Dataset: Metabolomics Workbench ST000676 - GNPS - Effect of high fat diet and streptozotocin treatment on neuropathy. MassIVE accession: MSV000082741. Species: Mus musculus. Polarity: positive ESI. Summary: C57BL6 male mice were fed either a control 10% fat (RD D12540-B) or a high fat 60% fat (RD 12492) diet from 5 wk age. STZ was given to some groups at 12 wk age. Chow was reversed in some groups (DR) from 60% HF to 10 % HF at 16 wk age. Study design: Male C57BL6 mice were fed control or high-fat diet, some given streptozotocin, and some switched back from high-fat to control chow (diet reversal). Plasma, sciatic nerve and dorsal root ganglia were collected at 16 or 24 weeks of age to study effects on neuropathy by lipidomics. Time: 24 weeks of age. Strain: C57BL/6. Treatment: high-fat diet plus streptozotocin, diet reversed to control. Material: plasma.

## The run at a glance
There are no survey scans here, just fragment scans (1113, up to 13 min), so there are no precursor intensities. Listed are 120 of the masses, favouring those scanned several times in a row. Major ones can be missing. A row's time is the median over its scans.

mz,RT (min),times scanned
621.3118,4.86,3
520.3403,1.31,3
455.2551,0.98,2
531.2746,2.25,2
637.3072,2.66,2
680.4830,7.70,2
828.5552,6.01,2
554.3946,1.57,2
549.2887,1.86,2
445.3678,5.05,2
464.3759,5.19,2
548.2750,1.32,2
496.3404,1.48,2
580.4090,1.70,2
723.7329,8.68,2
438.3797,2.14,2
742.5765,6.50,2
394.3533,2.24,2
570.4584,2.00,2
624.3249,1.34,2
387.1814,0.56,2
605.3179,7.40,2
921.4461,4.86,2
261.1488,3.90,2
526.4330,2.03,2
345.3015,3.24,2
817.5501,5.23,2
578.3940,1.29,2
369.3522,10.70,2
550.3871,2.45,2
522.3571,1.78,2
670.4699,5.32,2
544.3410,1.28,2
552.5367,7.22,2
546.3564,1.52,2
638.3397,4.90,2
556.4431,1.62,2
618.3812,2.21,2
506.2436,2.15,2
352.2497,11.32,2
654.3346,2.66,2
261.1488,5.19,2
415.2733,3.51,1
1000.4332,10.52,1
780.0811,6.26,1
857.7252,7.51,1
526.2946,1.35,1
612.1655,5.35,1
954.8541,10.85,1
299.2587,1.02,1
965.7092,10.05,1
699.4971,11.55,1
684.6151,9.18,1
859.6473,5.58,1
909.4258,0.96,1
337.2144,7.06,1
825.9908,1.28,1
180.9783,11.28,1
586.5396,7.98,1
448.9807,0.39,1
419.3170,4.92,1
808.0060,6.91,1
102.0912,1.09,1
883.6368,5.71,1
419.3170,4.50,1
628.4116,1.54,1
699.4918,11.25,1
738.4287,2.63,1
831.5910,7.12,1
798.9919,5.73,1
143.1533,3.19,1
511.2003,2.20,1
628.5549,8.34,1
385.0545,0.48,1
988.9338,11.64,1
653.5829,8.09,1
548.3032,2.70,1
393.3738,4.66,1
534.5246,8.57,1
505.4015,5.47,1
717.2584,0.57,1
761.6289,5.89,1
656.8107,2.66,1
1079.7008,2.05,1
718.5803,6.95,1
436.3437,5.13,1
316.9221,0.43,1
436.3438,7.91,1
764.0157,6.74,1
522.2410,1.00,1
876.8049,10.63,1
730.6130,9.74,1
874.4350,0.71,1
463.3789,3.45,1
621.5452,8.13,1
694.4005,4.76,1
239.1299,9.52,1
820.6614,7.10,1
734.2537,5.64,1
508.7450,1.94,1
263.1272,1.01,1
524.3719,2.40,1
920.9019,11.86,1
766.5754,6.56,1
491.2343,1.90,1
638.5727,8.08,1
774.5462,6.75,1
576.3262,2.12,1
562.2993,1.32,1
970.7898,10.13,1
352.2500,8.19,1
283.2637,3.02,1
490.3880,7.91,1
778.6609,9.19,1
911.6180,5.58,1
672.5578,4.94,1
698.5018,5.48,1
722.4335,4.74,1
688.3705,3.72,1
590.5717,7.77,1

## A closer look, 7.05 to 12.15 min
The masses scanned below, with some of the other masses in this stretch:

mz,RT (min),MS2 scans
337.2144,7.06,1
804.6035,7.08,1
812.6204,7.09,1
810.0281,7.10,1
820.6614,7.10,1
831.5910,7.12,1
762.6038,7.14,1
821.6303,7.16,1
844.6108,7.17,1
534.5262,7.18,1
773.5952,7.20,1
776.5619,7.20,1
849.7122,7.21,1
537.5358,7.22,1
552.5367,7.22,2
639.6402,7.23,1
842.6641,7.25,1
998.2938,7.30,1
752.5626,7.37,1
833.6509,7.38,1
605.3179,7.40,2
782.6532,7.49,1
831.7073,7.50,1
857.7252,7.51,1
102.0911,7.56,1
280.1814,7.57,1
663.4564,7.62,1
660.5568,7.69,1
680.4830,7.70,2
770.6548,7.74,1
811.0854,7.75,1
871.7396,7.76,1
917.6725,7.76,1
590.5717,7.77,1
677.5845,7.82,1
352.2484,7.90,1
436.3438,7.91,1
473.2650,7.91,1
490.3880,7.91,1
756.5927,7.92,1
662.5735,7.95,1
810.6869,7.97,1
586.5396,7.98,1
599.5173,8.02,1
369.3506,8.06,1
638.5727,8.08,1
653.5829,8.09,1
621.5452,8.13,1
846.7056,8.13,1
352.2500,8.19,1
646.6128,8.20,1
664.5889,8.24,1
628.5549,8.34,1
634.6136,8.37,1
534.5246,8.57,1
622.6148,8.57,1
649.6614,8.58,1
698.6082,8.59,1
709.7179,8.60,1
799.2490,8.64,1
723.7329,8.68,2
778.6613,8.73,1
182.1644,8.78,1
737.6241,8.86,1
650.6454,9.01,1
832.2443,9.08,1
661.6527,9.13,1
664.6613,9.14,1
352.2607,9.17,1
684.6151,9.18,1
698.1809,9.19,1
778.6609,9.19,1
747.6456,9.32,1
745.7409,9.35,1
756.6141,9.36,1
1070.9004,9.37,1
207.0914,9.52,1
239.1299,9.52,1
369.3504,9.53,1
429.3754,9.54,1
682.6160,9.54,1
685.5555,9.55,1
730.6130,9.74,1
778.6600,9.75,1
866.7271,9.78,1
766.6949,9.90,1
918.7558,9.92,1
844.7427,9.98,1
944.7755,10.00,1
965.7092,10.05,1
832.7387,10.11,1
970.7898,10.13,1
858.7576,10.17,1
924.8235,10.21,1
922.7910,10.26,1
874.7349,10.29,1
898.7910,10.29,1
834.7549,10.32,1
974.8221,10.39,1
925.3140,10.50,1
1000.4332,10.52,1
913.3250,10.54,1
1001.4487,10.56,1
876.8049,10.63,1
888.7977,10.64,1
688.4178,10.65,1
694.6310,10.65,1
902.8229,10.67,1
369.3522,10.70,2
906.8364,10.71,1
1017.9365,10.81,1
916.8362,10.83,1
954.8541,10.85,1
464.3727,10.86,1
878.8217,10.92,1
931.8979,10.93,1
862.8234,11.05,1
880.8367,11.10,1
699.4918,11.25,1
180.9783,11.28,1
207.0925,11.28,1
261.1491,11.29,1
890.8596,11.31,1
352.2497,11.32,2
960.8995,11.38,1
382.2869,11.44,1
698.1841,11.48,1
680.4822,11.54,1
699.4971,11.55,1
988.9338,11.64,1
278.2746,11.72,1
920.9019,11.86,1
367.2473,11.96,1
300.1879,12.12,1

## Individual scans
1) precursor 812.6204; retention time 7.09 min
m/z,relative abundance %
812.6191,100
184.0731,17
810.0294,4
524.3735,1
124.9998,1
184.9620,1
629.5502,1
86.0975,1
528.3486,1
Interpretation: Level 3: PC 38:3 | C46H86NO8P | [M+H]+.
Fragment ions:
  812.6191 = C46H87NO8P+ (precursor)
  524.3735 = C26H55NO7P+
  184.0731 = C5H15NO4P+
  124.9998 = C2H6O4P+

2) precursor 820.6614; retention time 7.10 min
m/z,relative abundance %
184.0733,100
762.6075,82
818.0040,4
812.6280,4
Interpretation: Ion formula probably C47H92NNaO6P+. This ion alone may not settle the call. Confidence 0.63.
Fragment ions:
  762.6075 = C44H86NNaO5P+ (loss of C3H6O)

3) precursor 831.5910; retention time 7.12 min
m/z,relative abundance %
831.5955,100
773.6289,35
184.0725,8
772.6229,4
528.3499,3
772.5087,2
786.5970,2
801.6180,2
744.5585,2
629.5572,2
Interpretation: Ion formula probably C49H84O8P+. This ion alone may not settle the call.

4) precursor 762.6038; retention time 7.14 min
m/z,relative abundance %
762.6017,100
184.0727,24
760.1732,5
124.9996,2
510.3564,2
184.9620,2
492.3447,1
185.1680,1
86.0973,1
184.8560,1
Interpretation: Lipid: PC 34:0 (C42H84NO8P, [M+H]+).
Fragment ions:
  762.6017 = C42H85NO8P+ (precursor)
  510.3564 = C25H53NO7P+
  492.3447 = C25H51NO6P+
  184.0727 = C5H15NO4P+
  124.9996 = C2H6O4P+
  86.0973 = C5H12N+

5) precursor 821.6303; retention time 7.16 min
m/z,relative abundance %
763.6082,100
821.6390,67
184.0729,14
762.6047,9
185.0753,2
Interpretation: Ion formula probably C48H87NO7P+. The selected precursor is its M+1 isotope peak.

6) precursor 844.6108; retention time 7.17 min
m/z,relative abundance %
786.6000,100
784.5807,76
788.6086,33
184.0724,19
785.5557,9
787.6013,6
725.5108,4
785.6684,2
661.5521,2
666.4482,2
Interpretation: C46H87NO10P+; most likely C46H86NO10P as [M+H]+. No structure assigned. Confidence 0.89. Likely class: Glycerophospholipids. A better scan would help confirm this.
Fragment ions:
  786.6000 = C44H85NO8P+ (loss of C2H2O2)
  784.5807 = C44H83NO8P+ (loss of C2H4O2)
  725.5108 = C41H74O8P+
  184.0724 = C5H15NO4P+

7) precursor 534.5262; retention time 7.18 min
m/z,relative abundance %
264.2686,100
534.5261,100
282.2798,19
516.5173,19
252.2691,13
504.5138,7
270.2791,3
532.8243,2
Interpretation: Composition C35H68NO2+; not identified further. Confidence 1.00. Likely class: Sphingolipids.
Fragment ions:
  534.5261 = C35H68NO2+ (precursor)
  516.5173 = C35H66NO+ (loss of H2O)
  504.5138 = C34H66NO+ (loss of CH2O)
  282.2798 = C18H36NO+
  264.2686 = C18H34N+
  252.2691 = C17H34N+

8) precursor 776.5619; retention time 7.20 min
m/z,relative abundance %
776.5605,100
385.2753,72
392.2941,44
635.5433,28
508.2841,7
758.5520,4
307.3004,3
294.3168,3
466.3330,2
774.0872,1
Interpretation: A weak lead: PE O-40:7, C45H78NO7P, [M+H]+. Confidence 0.51.
Fragment ions:
  776.5605 = C45H79NO7P+ (precursor)
  758.5520 = C45H77NO6P+ (loss of H2O)
  635.5433 = C43H71O3+
  508.2841 = C27H43NO6P+
  385.2753 = C25H37O3+
  307.3004 = C21H39O+

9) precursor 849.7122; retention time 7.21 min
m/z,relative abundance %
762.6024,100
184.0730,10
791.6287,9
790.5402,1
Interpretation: Composition C47H98N2O8P+; not identified further. Confidence 0.96.
Fragment ions:
  791.6287 = C43H88N2O8P+ (loss of C4H10)
  762.6024 = C42H85NO8P+ (loss of C5H13N)
  184.0730 = C5H15NO4P+

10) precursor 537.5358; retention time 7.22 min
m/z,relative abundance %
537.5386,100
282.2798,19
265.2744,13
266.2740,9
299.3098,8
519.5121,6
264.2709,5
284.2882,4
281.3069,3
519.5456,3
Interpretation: Ion formula probably C34H69N2O2+.

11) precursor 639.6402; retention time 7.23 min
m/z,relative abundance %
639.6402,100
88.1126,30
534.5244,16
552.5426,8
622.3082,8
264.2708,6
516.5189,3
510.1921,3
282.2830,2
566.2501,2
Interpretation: Low-mass fragments fit 88.1126 C5H14N+. Ranked ion formulas (unconfirmed): C40H83N2O3+ 0.12.

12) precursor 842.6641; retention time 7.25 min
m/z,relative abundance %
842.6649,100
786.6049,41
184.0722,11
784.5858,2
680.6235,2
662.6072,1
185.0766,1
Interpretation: C48H93NO8P+; most likely C48H92NO8P as [M+H]+. No structure assigned. Confidence 0.92. Likely class: Glycerophospholipids.
Fragment ions:
  842.6649 = C48H93NO8P+ (precursor)
  786.6049 = C44H85NO8P+ (loss of C4H8)
  784.5858 = C44H83NO8P+ (loss of C4H10)
  184.0722 = C5H15NO4P+

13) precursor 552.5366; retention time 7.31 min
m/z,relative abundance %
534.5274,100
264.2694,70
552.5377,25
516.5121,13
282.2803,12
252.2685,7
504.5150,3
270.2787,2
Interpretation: Level 3: Cer 18:1;O2/17:0 | C35H69NO3 | [M+H]+.
Fragment ions:
  552.5377 = C35H70NO3+ (precursor)
  534.5274 = C35H68NO2+ (loss of H2O)
  516.5121 = C35H66NO+ (loss of 2 H2O)
  282.2803 = C18H36NO+
  264.2694 = C18H34N+
  252.2685 = C17H34N+

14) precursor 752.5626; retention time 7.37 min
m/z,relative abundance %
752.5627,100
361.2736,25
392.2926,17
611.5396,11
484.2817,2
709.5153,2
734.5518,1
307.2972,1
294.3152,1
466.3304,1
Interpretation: Lipid PE O-38:5 (C43H78NO7P, [M+H]+); chains and positions are not fixed. Confidence 0.99.
Fragment ions:
  752.5627 = C43H79NO7P+ (precursor)
  734.5518 = C43H77NO6P+ (loss of H2O)
  709.5153 = C41H74O7P+ (loss of C2H5N)
  611.5396 = C41H71O3+
  484.2817 = C25H43NO6P+
  361.2736 = C23H37O3+
  307.2972 = C21H39O+

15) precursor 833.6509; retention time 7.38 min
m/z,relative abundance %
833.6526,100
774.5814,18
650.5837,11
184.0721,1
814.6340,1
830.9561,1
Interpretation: Lipid SM 42:3;O2 (C47H91N2O6P, [M+Na]+); chains and positions are not fixed. Confidence 1.00.
Fragment ions:
  833.6526 = C47H91N2NaO6P+ (precursor)
  774.5814 = C44H82NNaO6P+ (loss of C3H9N)

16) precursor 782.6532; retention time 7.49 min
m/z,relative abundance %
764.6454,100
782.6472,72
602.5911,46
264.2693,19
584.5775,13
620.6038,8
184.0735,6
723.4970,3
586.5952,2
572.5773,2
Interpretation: C46H88NO8+; most likely C46H87NO8 as [M+H]+. No structure assigned. Confidence 0.96.
Fragment ions:
  782.6472 = C46H88NO8+ (precursor)
  764.6454 = C46H86NO7+ (loss of H2O)
  602.5911 = C40H76NO2+
  584.5775 = C40H74NO+
  264.2693 = C18H34N+

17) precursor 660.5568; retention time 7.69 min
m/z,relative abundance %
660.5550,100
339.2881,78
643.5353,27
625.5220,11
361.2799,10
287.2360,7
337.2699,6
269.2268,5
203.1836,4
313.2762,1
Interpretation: C41H74NO5+; most likely C41H70O5 as [M+NH4]+. No structure assigned. Confidence 1.00.
Fragment ions:
  660.5550 = C41H74NO5+ (precursor)
  625.5220 = C41H69O4+ (loss of H2O + NH3)
  339.2881 = C21H39O3+
  287.2360 = C20H31O+
  269.2268 = C20H29+

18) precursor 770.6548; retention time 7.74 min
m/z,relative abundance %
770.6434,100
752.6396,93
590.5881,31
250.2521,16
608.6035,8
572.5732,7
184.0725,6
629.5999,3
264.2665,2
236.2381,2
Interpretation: C45H88NO8+; most likely C45H87NO8 as [M+H]+. No structure assigned. Confidence 0.98.
Fragment ions:
  770.6434 = C45H88NO8+ (precursor)
  752.6396 = C45H86NO7+ (loss of H2O)
  590.5881 = C39H76NO2+
  572.5732 = C39H74NO+
  250.2521 = C17H32N+

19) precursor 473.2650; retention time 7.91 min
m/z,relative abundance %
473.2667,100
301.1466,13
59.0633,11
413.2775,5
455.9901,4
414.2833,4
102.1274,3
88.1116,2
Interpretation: Low-mass fragments fit 102.1274 C6H16N+, 88.1116 C5H14N+.

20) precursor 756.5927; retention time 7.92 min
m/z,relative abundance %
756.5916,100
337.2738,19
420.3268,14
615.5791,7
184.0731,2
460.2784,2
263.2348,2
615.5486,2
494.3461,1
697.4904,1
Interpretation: Composition C43H83NO7P+; not identified further. Confidence 1.00. Likely class: Glycerophospholipids.
Fragment ions:
  756.5916 = C43H83NO7P+ (precursor)
  615.5486 = C37H76O4P+
  460.2784 = C23H43NO6P+
  420.3268 = C22H47NO4P+
  337.2738 = C21H37O3+
  263.2348 = C18H31O+
  184.0731 = C5H15NO4P+

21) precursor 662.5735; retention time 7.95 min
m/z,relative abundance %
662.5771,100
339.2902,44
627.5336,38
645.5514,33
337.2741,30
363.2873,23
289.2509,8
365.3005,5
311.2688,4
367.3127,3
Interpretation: Fragments are those of a diacylglycerol. Mass fits DG 38:4, C41H72O5, as [M+NH4]+.
Fragment ions:
  662.5771 = C41H76NO5+ (precursor)
  627.5336 = C41H71O4+ (loss of H2O + NH3)
  363.2873 = C23H39O3+
  339.2902 = C21H39O3+
  337.2741 = C21H37O3+
  289.2509 = C20H33O+

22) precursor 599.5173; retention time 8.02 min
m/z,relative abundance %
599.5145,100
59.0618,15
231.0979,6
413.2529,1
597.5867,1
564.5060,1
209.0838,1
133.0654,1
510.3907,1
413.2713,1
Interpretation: Ion formula probably C38H67N2O3+. This ion alone may not settle the call.

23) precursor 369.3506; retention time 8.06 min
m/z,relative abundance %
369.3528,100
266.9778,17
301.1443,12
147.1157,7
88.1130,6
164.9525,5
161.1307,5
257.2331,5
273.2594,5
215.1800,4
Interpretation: Composition C27H45+; not identified further.

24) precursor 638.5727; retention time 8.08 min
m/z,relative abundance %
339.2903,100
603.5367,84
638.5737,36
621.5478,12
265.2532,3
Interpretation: C39H76NO5+; most likely C39H72O5 as [M+NH4]+. No structure assigned. Confidence 1.00. Likely class: Glycerolipids.
Fragment ions:
  638.5737 = C39H76NO5+ (precursor)
  621.5478 = C39H73O5+ (loss of NH3)
  603.5367 = C39H71O4+ (loss of H2O + NH3)
  339.2903 = C21H39O3+

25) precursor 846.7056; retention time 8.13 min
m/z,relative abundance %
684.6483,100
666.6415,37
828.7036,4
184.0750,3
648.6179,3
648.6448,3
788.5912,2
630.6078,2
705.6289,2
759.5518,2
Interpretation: C48H96NO10+; most likely C48H95NO10 as [M+H]+. No structure assigned. Confidence 0.97. Likely class: Sphingolipids.
Fragment ions:
  684.6483 = C42H86NO5+
  666.6415 = C42H84NO4+

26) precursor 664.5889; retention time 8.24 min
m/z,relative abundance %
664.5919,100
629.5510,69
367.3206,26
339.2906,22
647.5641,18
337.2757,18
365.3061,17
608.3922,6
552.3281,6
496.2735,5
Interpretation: Composition C41H78NO5+; not identified further. Confidence 1.00.
Fragment ions:
  664.5919 = C41H78NO5+ (precursor)
  647.5641 = C41H75O5+ (loss of NH3)
  629.5510 = C41H73O4+ (loss of H2O + NH3)
  367.3206 = C23H43O3+
  365.3061 = C23H41O3+
  339.2906 = C21H39O3+

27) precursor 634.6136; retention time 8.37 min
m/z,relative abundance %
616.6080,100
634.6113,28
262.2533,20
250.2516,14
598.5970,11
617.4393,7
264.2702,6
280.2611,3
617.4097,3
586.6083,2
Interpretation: Composition C41H80NO3+; not identified further. A better scan would help confirm this.

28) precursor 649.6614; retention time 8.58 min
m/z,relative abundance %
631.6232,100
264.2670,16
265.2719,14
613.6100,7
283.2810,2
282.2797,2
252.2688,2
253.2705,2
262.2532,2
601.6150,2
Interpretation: Ranked ion formulas (unconfirmed): C42H85N2O2+ 0.20.

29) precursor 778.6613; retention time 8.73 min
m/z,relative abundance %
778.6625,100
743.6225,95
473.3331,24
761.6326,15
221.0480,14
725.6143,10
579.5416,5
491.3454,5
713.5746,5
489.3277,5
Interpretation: Precursor loses NH3 to 761.6326, H2O + NH3 to 743.6225.

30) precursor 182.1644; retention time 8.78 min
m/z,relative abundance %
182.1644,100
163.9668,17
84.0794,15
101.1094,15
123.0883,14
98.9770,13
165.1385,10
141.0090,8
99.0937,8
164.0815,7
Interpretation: Ion formula probably C10H20N3+. This spectrum alone may not be enough to confirm it.

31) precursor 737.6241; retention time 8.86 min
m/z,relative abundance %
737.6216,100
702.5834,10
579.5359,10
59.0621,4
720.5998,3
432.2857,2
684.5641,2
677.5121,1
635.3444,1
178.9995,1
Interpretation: Ion formula probably C47H81N2O4+. This ion alone may not settle the call. Confidence 0.77.
Fragment ions:
  737.6216 = C47H81N2O4+ (precursor)
  702.5834 = C47H76NO3+ (loss of H2O + NH3)
  579.5359 = C37H71O4+

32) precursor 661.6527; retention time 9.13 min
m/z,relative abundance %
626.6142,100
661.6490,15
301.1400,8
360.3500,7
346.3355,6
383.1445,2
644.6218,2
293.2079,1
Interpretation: Likely inorganic or metal-containing ion. A better scan would help confirm this. Confidence 0.60.

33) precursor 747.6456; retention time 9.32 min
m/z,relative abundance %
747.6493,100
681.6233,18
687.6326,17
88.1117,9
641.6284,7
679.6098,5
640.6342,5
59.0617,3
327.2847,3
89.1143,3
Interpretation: Low-mass fragments fit 88.1117 C5H14N+.

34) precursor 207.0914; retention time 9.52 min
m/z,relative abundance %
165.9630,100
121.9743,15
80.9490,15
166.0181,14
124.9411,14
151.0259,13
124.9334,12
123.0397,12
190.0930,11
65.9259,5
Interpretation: Likely inorganic or metal-containing ion. Confidence 0.80.

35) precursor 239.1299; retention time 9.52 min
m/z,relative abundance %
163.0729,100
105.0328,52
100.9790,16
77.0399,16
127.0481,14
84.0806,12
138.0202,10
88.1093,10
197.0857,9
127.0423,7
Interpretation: Low-mass fragments fit 84.0806 C5H10N+.

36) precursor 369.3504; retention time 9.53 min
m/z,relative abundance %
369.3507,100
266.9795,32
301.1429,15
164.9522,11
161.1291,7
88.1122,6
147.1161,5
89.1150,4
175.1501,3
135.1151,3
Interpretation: Ion formula probably C27H45+. A better scan would help confirm this.

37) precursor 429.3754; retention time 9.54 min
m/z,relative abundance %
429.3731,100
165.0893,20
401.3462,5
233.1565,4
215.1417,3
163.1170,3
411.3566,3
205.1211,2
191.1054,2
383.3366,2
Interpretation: Ion formula probably C29H49O2+.

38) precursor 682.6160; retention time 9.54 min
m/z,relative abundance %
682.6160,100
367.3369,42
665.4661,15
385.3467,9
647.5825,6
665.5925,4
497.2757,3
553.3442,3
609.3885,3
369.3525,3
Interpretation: Probably CE 18:2;O, C45H76O3, as [M+NH4]+. A better scan would help confirm this. Confidence 0.74.
Fragment ions:
  682.6160 = C45H80NO3+ (precursor)
  385.3467 = C27H45O+
  369.3525 = C27H45+
  367.3369 = C27H43+

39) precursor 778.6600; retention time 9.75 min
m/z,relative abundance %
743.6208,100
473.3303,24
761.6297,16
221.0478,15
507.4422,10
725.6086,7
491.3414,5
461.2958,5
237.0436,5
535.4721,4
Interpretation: Precursor loses NH3 to 761.6297, H2O + NH3 to 743.6208.

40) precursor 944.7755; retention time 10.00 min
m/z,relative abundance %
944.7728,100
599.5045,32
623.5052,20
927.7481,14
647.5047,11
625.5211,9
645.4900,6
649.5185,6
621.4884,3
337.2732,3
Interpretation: Lipid: TG 58:10 (C61H98O6, [M+NH4]+).
Fragment ions:
  944.7728 = C61H102NO6+ (precursor)
  927.7481 = C61H99O6+ (loss of NH3)
  649.5185 = C43H69O4+
  647.5047 = C43H67O4+
  645.4900 = C43H65O4+
  625.5211 = C41H69O4+
  623.5052 = C41H67O4+
  621.4884 = C41H65O4+
  599.5045 = C39H67O4+
  337.2732 = C21H37O3+

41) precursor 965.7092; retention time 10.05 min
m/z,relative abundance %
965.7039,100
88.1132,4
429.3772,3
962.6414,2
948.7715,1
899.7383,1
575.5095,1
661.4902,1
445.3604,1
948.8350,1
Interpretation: Comes out with scan 40, and together they fit one molecule, C61H98O6, as [M+NH4]+ there and [M+K]+ here. That would make the ion C61H98KO6+.

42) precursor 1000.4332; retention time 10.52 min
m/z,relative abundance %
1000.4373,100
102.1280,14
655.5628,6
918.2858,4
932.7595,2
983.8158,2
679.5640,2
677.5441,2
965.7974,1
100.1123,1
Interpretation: Low-mass fragments fit 102.1280 C6H16N+, 100.1123 C6H14N+.

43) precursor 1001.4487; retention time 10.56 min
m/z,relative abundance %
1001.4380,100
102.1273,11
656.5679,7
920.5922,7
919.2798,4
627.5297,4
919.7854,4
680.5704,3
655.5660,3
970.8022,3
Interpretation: Low-mass fragments fit 102.1273 C6H16N+.

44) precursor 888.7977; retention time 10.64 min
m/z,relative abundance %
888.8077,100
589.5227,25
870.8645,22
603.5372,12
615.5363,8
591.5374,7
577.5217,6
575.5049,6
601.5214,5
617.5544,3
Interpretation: Ion formula probably C56H106NO6+.
Fragment ions:
  888.8077 = C56H106NO6+ (precursor)
  617.5544 = C40H73O4+
  615.5363 = C40H71O4+
  603.5372 = C39H71O4+
  601.5214 = C39H69O4+
  591.5374 = C38H71O4+
  589.5227 = C38H69O4+
  577.5217 = C37H69O4+
  575.5049 = C37H67O4+

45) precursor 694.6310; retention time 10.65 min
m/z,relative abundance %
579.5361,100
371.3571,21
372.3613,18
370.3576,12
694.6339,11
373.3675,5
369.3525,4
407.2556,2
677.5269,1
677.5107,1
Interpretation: Ranked ion formulas (unconfirmed): C43H84NO5+ 0.36.

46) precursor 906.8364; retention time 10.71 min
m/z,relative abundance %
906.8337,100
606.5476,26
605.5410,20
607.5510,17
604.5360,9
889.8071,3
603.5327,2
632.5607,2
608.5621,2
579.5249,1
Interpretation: Precursor loses NH3 to 889.8071. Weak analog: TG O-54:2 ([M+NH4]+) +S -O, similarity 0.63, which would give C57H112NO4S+.

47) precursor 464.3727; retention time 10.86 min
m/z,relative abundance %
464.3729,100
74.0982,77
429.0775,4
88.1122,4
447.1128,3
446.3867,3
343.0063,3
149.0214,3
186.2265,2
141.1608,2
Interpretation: Ion formula probably C28H50NO4+. A better scan would help confirm this.

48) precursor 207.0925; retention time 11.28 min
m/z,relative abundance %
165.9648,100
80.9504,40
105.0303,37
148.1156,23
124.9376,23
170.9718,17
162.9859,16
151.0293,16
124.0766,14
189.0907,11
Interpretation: Reads as calcium adduct ion (CaC8H18NONa+). Confidence 0.67.

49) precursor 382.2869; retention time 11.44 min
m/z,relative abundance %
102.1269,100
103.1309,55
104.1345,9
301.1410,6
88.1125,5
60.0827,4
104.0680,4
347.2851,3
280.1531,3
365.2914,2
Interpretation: Low-mass fragments fit 102.1269 C6H16N+, 88.1125 C5H14N+.

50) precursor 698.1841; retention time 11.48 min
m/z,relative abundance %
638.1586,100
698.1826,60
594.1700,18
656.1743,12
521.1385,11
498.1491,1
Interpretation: Precursor loses C2H2O to 656.1743, C2H4O2 to 638.1586.

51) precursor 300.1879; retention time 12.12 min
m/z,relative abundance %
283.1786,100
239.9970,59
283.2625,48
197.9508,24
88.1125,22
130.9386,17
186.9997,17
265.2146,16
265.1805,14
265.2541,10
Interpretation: Low-mass fragments fit 88.1125 C5H14N+.

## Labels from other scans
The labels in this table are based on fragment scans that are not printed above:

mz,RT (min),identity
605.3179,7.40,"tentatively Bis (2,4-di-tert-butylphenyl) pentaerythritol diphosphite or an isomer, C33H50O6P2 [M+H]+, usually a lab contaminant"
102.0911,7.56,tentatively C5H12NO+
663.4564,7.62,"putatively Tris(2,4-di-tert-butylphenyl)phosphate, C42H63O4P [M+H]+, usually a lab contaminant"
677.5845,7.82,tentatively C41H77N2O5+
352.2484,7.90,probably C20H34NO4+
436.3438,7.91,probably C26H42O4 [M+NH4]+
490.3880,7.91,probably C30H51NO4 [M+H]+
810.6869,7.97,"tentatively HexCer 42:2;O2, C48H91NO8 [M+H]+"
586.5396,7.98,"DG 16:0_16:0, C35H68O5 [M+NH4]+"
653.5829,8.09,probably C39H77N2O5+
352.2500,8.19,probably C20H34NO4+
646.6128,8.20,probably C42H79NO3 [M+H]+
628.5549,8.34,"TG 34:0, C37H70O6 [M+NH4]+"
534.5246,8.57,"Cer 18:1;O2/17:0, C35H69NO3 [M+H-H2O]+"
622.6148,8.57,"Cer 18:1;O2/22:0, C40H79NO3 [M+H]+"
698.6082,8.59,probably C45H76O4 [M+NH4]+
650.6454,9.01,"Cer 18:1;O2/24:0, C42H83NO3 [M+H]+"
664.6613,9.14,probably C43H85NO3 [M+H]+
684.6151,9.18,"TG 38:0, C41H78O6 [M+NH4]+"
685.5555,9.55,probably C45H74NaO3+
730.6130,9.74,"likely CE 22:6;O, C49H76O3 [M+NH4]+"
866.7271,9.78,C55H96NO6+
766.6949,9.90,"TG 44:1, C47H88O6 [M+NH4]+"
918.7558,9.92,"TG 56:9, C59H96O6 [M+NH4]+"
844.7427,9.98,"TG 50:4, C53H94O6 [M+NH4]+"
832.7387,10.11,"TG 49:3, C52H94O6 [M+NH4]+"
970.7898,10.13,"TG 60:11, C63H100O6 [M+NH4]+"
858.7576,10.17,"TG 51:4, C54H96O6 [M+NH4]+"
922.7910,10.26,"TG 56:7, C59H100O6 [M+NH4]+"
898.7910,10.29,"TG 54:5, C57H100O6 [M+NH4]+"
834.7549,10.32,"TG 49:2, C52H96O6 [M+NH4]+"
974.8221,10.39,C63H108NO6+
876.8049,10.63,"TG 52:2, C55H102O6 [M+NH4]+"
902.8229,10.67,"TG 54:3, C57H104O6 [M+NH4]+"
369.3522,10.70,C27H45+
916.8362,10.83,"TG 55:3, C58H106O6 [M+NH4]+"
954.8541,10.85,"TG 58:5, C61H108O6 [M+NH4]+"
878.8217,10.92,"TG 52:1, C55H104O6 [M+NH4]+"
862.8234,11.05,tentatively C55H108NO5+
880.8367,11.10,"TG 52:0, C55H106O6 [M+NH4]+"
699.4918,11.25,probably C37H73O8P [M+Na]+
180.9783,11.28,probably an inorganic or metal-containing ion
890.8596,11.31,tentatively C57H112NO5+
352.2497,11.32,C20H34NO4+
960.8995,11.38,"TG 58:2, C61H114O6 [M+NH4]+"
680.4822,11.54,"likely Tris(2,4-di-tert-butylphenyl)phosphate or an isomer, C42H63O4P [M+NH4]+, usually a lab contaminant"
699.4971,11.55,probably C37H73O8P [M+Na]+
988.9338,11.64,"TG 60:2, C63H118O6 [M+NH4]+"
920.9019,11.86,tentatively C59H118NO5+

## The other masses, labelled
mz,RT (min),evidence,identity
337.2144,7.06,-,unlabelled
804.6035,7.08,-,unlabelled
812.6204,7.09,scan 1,"PC 38:3, C46H86NO8P [M+H]+"
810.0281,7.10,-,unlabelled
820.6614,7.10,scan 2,tentatively C47H92NNaO6P+
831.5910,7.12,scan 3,tentatively C49H84O8P+
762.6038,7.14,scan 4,"PC 34:0, C42H84NO8P [M+H]+"
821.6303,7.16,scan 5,perhaps an isotope peak of C48H87NO7P+
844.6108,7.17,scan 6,probably C46H86NO10P [M+H]+
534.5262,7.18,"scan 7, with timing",probably [M+H-H2O]+ of the molecule that gives 552.5367 (Cer 18:1;O2/17:0)
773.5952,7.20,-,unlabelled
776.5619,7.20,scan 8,"tentatively PE O-40:7, C45H78NO7P [M+H]+"
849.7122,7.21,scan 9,C47H98N2O8P+
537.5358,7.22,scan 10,tentatively C34H69N2O2+
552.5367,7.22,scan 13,"Cer 18:1;O2/17:0, C35H69NO3 [M+H]+"
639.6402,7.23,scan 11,unlabelled
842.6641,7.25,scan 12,probably C48H92NO8P [M+H]+
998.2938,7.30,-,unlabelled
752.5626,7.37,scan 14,"PE O-38:5, C43H78NO7P [M+H]+"
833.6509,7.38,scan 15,"SM 42:3;O2, C47H91N2O6P [M+Na]+"
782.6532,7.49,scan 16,probably C46H87NO8 [M+H]+
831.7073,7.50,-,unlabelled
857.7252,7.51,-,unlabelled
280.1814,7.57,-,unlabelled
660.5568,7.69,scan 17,probably C41H70O5 [M+NH4]+
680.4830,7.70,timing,"probably [M+NH4]+ of the molecule that gives 663.4564 (putatively Tris(2,4-di-tert-butylphenyl)phosphate), usually a lab contaminant"
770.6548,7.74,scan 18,probably C45H87NO8 [M+H]+
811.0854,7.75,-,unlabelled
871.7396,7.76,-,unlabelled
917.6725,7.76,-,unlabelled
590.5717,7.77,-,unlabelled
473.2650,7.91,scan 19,unlabelled
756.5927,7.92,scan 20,C43H83NO7P+
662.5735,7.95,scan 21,"DG 38:4, C41H72O5 [M+NH4]+"
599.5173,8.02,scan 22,tentatively C38H67N2O3+
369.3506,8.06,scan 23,probably C27H45+
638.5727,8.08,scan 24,probably C39H72O5 [M+NH4]+
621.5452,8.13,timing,probably [M+H]+ of the molecule that gives 638.5727 (C39H72O5)
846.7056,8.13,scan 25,probably C48H95NO10 [M+H]+
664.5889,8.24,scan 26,C41H78NO5+
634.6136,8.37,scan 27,probably C41H80NO3+
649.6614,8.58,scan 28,unlabelled
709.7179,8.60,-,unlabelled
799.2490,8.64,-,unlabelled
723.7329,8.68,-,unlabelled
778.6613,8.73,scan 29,unlabelled
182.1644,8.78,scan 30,tentatively C10H20N3+
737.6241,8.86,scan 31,tentatively C47H81N2O4+
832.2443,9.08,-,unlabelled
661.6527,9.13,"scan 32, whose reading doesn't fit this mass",unlabelled
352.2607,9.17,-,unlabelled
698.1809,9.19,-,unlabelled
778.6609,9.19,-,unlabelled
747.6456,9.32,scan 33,unlabelled
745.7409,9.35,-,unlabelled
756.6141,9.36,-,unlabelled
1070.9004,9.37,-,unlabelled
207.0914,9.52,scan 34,probably an inorganic or metal-containing ion
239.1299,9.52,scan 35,unlabelled
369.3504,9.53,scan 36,tentatively C27H45+
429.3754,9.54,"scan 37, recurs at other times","tentatively C29H49O2+ (perhaps background, or a peak's tail)"
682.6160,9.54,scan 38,"likely CE 18:2;O, C45H76O3 [M+NH4]+"
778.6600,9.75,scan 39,unlabelled
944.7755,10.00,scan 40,"TG 58:10, C61H98O6 [M+NH4]+"
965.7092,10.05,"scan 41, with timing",probably [M+K]+ of the molecule that gives 944.7755 (TG 58:10)
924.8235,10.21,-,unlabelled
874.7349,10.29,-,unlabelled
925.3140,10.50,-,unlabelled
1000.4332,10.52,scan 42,unlabelled
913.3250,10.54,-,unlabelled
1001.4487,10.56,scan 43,unlabelled
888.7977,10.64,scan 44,tentatively C56H106NO6+
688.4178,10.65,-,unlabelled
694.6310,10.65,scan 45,unlabelled
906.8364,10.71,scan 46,unlabelled
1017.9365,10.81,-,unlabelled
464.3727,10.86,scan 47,tentatively C28H50NO4+
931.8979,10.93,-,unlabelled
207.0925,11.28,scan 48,probably a calcium adduct ion
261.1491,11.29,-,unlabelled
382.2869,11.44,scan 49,unlabelled
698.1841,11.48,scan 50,unlabelled
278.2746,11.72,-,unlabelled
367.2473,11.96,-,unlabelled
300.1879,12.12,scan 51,unlabelled

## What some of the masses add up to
- At 7.22 min, 2 masses probably come from one molecule, Cer 18:1;O2/17:0 (C35H69NO3): 552.5367 [M+H]+ and 534.5262 [M+H-H2O]+.
- At 7.62 min, 2 masses probably come from one molecule, putatively Tris(2,4-di-tert-butylphenyl)phosphate (C42H63O4P), usually a lab contaminant: 663.4564 [M+H]+ and 680.4830 [M+NH4]+.
- At 8.08 min, 2 masses probably come from one molecule, C39H72O5: 638.5727 [M+NH4]+ and 621.5452 [M+H]+.
- At 10.00 min, 2 masses probably come from one molecule, TG 58:10 (C61H98O6): 944.7755 [M+NH4]+ and 965.7092 [M+K]+.